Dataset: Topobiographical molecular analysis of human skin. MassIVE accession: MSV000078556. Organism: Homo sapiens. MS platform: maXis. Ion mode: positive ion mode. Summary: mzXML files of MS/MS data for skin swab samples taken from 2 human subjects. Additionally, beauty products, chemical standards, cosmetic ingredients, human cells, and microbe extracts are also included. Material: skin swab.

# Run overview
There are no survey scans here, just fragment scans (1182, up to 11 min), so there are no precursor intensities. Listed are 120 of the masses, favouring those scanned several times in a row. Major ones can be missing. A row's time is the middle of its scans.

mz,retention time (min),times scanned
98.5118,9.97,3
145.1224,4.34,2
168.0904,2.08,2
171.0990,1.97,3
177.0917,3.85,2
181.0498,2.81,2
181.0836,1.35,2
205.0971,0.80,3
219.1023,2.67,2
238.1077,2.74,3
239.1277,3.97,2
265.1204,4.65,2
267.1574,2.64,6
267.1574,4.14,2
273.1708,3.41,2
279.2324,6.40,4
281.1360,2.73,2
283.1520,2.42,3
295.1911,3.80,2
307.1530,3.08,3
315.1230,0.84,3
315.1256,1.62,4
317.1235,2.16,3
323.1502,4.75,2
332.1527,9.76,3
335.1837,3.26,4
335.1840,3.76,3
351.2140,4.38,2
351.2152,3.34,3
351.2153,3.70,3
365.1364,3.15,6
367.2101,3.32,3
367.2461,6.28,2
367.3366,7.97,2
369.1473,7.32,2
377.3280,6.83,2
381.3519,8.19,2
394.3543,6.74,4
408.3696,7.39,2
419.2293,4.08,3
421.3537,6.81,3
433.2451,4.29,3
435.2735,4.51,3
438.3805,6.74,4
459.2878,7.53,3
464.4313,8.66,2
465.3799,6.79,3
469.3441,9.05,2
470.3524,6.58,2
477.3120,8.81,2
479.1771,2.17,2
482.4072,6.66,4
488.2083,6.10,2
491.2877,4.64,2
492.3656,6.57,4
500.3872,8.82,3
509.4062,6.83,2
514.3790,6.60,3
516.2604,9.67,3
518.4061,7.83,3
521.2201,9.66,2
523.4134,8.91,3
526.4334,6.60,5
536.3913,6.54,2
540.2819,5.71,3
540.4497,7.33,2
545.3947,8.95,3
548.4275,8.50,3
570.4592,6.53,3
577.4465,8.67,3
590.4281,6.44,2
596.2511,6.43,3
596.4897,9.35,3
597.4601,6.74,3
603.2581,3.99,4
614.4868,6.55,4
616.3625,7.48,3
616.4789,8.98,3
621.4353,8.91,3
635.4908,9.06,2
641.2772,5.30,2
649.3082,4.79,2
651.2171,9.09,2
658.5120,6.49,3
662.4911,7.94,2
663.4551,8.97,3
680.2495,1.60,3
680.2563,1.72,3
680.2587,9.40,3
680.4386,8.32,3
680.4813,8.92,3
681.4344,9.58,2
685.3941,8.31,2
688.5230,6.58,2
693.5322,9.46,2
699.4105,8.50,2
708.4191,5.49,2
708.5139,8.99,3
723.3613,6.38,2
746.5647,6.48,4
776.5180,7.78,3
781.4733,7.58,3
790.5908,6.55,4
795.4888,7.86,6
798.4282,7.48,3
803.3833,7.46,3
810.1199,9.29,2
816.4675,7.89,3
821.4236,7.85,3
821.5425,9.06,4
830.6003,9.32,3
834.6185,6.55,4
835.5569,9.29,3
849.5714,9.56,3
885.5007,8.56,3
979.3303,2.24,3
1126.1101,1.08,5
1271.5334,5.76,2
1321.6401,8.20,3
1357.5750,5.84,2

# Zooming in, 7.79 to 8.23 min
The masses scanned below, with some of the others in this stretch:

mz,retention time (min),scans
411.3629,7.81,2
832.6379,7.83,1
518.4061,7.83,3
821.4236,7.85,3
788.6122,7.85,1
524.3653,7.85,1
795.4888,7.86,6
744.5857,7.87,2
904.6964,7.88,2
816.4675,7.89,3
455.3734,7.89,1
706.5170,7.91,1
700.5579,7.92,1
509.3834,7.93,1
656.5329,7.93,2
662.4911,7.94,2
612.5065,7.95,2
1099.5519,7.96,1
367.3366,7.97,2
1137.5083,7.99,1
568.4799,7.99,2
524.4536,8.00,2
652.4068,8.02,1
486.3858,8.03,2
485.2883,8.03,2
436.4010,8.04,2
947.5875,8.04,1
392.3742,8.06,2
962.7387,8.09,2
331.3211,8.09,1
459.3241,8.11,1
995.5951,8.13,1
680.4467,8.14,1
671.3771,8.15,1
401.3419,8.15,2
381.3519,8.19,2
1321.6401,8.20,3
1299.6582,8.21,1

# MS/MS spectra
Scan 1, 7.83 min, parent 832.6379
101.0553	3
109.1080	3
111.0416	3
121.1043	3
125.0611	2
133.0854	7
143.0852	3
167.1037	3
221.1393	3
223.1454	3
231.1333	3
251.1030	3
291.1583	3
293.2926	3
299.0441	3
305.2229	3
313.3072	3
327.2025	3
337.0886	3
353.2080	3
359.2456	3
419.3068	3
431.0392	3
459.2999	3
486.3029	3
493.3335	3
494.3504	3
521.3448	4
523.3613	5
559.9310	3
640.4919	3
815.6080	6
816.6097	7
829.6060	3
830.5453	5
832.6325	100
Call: The ion is C42H90NO14+. A better scan would help confirm this.

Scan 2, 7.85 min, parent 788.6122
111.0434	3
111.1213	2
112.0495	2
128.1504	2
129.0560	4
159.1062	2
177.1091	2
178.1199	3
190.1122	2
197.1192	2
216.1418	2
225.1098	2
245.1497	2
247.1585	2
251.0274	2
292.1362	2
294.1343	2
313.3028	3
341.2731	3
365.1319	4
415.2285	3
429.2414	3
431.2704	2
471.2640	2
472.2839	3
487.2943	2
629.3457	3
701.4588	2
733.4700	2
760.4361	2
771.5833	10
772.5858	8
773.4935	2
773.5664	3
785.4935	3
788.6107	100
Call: Best ion formula, uncertain: C40H86NO13+. A better scan would help confirm this.

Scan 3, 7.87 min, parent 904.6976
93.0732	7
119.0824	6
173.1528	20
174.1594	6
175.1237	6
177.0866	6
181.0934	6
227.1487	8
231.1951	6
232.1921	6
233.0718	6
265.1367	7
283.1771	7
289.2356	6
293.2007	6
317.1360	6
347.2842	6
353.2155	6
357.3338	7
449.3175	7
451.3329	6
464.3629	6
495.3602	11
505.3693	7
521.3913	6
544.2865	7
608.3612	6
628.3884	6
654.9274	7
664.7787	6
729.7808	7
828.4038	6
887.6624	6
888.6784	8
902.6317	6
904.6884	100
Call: Best ion formula, uncertain: C46H98NO15+. Another ion of the same compound would help confirm this. (p = 0.68).
Peaks: 173.1528 = C10H21O2+; 231.1951 = C13H27O3+; 232.1921 = C12H26NO3+; 289.2356 = C16H33O4+; 317.1360 = C18H21O5+; 353.2155 = C16H33O8+; 357.3338 = C22H45O3+; 449.3175 = C34H41+; 451.3329 = C34H43+; 887.6624 = C46H95O15+ loss of NH3; 904.6884 = precursor

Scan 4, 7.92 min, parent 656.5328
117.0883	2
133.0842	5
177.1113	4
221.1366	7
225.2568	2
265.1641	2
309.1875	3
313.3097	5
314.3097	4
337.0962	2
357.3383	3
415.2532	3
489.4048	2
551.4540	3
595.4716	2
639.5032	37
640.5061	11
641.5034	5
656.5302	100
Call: Likely formula C34H70O10 ([M+NH4]+, ion C34H74NO10+). (p = 0.79).
Peaks: 225.2568 = C16H33+; 265.1641 = C12H25O6+; 309.1875 = C14H29O7+; 313.3097 = C20H41O2+; 415.2532 = C18H39O10+; 551.4540 = C30H63O8+; 595.4716 = C32H67O9+ loss of C2H7NO; 639.5032 = C34H71O10+ loss of NH3; 656.5302 = precursor
Ranked candidates for C34H70O10 [M+NH4]+: CCCCCCCCCCCCCCCCOCCOCCOCCOCCOCCOCCOCCOCCOCCO (51%); none of these (49%)

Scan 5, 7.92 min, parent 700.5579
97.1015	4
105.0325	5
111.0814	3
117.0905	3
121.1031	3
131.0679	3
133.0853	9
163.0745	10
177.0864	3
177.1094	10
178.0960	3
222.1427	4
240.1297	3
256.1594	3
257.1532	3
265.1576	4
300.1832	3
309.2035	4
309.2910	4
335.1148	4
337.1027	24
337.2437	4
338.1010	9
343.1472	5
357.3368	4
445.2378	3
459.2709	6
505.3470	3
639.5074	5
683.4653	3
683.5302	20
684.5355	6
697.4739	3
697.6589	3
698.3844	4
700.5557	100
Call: Best ion formula, uncertain: C36H78NO11+.

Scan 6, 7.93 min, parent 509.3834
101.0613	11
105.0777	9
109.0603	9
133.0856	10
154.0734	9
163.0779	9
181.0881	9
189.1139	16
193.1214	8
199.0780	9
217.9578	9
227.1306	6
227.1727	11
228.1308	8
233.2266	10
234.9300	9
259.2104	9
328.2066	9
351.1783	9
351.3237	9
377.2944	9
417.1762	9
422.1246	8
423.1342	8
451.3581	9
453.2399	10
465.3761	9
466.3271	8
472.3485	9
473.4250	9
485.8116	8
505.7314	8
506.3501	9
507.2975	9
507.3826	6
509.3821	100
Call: Best ion formula, uncertain: C30H53O6+. A better scan would help confirm this.

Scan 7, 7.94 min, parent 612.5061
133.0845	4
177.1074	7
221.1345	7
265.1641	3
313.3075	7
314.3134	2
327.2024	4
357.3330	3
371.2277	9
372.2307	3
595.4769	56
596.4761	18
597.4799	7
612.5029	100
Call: Best ion formula, uncertain: C32H70NO9+. (p = 0.80).
Peaks: 221.1345 = C10H21O5+; 265.1641 = C12H25O6+; 313.3075 = C20H41O2+; 371.2277 = C16H35O9+; 595.4769 = C32H67O9+ loss of NH3; 596.4761 = C31H66NO9+ loss of CH4; 612.5029 = precursor

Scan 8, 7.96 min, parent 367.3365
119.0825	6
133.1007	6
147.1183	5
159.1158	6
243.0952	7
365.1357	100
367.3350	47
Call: Best ion formula, uncertain: C27H43+. A better scan would help confirm this. Much of the strong signal is not assigned to this ion.

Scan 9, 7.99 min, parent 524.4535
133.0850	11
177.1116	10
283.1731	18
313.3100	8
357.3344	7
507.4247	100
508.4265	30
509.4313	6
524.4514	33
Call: Tentatively CCCCCCCCCCCCCCCCOCCOCCOCCOCCOCCOCCO or a related isomer (C28H58O7, [M+NH4]+). (p = 0.52). Class: Organooxygen compounds.
Peaks: 283.1731 = C12H27O7+; 507.4247 = C28H59O7+ loss of NH3; 524.4514 = precursor

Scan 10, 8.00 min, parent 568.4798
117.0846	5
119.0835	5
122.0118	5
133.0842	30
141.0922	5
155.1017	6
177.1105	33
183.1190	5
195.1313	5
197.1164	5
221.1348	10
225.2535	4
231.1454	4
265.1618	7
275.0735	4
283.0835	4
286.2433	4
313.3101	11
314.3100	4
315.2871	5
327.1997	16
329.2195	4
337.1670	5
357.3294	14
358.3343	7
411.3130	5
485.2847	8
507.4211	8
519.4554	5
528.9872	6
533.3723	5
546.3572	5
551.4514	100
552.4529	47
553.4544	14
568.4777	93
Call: Tentatively CCCCCCCCCCCCCCCCOCCOCCOCCOCCOCCOCCOCCO or a related isomer (C30H62O8, [M+NH4]+). (p = 0.52). Class: Organooxygen compounds.
Peaks: 119.0835 = C9H11+; 197.1164 = C11H17O3+; 221.1348 = C10H21O5+; 265.1618 = C12H25O6+; 327.1997 = C14H31O8+; 507.4211 = C28H59O7+ loss of C2H7NO; 551.4514 = C30H63O8+ loss of NH3; 568.4777 = precursor

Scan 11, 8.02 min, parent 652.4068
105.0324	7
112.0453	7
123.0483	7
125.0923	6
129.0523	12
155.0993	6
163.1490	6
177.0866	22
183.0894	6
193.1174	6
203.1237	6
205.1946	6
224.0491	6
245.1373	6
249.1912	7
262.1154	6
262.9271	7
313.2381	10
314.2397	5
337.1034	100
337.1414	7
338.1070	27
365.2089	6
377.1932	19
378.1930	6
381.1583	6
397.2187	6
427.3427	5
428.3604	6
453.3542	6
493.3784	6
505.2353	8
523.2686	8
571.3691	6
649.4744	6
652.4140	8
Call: Likely formula C35H54O10 ([M+NH4]+, ion C35H58NO10+). A better scan would help confirm this. (p = 0.88).
Peaks: 105.0324 = C7H5O+; 129.0523 = C6H9O3+; 163.1490 = C12H19+; 205.1946 = C15H25+; 245.1373 = C12H21O5+; 337.1034 = C20H17O5+; 337.1414 = C21H21O4+; 377.1932 = C21H29O6+; 378.1930 = C20H28NO6+; 397.2187 = C21H33O7+

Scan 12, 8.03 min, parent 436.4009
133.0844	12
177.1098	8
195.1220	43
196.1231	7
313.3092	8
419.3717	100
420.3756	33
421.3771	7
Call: Tentatively 2-[2-[2-(2-hexadecoxyethoxy)ethoxy]ethoxy]ethanol, CCCCCCCCCCCCCCCCOCCOCCOCCOCCO or a related isomer (C24H50O5, [M+NH4]+). (p = 0.53).
Peaks: 195.1220 = C8H19O5+; 419.3717 = C24H51O5+ loss of NH3

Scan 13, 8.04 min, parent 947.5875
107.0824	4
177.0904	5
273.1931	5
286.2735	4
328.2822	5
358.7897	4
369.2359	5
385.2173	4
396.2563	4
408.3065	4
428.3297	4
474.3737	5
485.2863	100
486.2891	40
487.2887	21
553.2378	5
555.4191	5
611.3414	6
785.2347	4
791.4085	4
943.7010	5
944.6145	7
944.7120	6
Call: The ion is C54H84NaO12+. (p = 0.92).
Peaks: 177.0904 = C11H13O2+; 369.2359 = C22H34NaO3+

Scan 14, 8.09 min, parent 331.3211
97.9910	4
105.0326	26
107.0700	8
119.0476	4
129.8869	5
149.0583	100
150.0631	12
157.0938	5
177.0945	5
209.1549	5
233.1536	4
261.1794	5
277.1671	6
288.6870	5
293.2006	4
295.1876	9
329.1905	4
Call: Best ion formula, uncertain: C20H43O3+. A better scan would help confirm this.

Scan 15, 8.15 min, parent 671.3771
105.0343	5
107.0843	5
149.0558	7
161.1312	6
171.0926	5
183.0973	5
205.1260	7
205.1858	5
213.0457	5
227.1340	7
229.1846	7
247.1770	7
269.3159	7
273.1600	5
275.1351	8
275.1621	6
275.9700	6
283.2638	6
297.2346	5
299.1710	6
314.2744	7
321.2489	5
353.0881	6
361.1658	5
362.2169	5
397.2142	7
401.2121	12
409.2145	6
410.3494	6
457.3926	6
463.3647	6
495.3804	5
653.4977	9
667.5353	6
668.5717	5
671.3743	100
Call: Likely formula C36H56O10 ([M+Na]+, ion C36H56NaO10+). Another ion of the same compound would help confirm this. (p = 0.75).
Peaks: 105.0343 = C7H5O+; 149.0558 = C7H10NaO2+; 161.1312 = C12H17+; 183.0973 = C8H16NaO3+; 269.3159 = C19H41+; 283.2638 = C18H35O2+; 299.1710 = C12H27O8+; 361.1658 = C20H25O6+; 397.2142 = C19H34NaO7+; 409.2145 = C20H34NaO7+; 463.3647 = C25H51O7+; 671.3743 = precursor

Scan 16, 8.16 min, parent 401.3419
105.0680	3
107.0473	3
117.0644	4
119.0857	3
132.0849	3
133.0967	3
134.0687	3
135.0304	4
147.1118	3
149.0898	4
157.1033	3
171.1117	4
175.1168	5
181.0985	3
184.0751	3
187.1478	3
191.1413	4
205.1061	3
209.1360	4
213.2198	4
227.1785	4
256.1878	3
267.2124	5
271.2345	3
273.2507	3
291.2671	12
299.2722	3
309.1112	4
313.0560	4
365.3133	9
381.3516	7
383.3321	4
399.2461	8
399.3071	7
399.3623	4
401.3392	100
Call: Best ion formula, uncertain: C27H45O2+.

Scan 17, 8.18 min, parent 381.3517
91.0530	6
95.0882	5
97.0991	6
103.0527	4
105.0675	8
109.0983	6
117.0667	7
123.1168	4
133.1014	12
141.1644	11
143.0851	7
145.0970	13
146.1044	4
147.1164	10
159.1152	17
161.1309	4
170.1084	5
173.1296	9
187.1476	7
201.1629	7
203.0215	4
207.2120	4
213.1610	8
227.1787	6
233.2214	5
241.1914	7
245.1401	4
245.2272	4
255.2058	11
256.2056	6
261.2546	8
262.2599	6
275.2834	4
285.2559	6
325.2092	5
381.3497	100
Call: Best ion formula, uncertain: C28H45+. (p = 0.63).
Peaks: 91.0530 = C7H7+; 97.0991 = C7H13+; 103.0527 = C8H7+; 105.0675 = C8H9+; 123.1168 = C9H15+; 133.1014 = C10H13+; 141.1644 = C10H21+; 143.0851 = C11H11+; 147.1164 = C11H15+; 159.1152 = C12H15+; 161.1309 = C12H17+; 173.1296 = C13H17+; 187.1476 = C14H19+; 201.1629 = C15H21+; 207.2120 = C15H27+; 213.1610 = C16H21+; 227.1787 = C17H23+; 241.1914 = C18H25+; 245.2272 = C18H29+; 261.2546 = C19H33+; 285.2559 = C21H33+ loss of C7H12; 381.3497 = precursor
Ranked candidates for C28H44 [M+H]+: CC(C)C(C)C=CC(C)C1CCC2C3=CCC4CC=CCC4(C)C3CCC21C (14%); CC(C)C(C)C=CC(C)C1CCC2C3=CCC4=CCCCC4(C)C3CCC21C (4%); none of these (82%)

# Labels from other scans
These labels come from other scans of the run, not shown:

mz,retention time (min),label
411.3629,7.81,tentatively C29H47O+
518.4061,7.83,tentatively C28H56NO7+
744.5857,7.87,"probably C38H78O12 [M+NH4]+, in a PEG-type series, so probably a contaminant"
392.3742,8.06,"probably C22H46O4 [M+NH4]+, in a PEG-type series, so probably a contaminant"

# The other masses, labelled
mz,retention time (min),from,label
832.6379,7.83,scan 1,"probably C42H90NO14+, in a PEG-type series, so probably a contaminant"
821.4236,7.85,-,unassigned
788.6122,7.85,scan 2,"tentatively C40H86NO13+, in a PEG-type series, so probably a contaminant"
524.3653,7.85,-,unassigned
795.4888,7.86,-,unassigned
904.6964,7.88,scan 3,tentatively C46H98NO15+
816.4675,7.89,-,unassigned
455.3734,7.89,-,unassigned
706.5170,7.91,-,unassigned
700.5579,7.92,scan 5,"tentatively C36H78NO11+, in a PEG-type series, so probably a contaminant"
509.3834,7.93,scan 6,tentatively C30H53O6+
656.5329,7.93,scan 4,"probably C34H70O10 [M+NH4]+, in a PEG-type series, so probably a contaminant"
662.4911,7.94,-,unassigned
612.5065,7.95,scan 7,"tentatively C32H70NO9+, in a PEG-type series, so probably a contaminant"
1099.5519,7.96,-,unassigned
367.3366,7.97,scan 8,tentatively C27H43+ (the spectrum may be mixed)
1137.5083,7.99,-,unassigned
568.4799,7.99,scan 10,"tentatively CCCCCCCCCCCCCCCCOCCOCCOCCOCCOCCOCCOCCO or an isomer, C30H62O8 [M+NH4]+, usually a lab contaminant"
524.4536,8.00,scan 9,"tentatively CCCCCCCCCCCCCCCCOCCOCCOCCOCCOCCOCCO or an isomer, C28H58O7 [M+NH4]+, usually a lab contaminant"
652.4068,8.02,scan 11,probably C35H54O10 [M+NH4]+
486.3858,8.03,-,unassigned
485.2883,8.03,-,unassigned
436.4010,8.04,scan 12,"tentatively 2-[2-[2-(2-hexadecoxyethoxy)ethoxy]ethoxy]ethanol or an isomer, C24H50O5 [M+NH4]+, usually a lab contaminant"
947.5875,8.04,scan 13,C54H84NaO12+
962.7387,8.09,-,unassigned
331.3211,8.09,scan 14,tentatively C20H43O3+
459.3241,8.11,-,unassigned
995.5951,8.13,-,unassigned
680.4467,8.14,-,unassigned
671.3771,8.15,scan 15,probably C36H56O10 [M+Na]+
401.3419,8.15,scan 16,tentatively C27H45O2+
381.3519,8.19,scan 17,tentatively C28H45+
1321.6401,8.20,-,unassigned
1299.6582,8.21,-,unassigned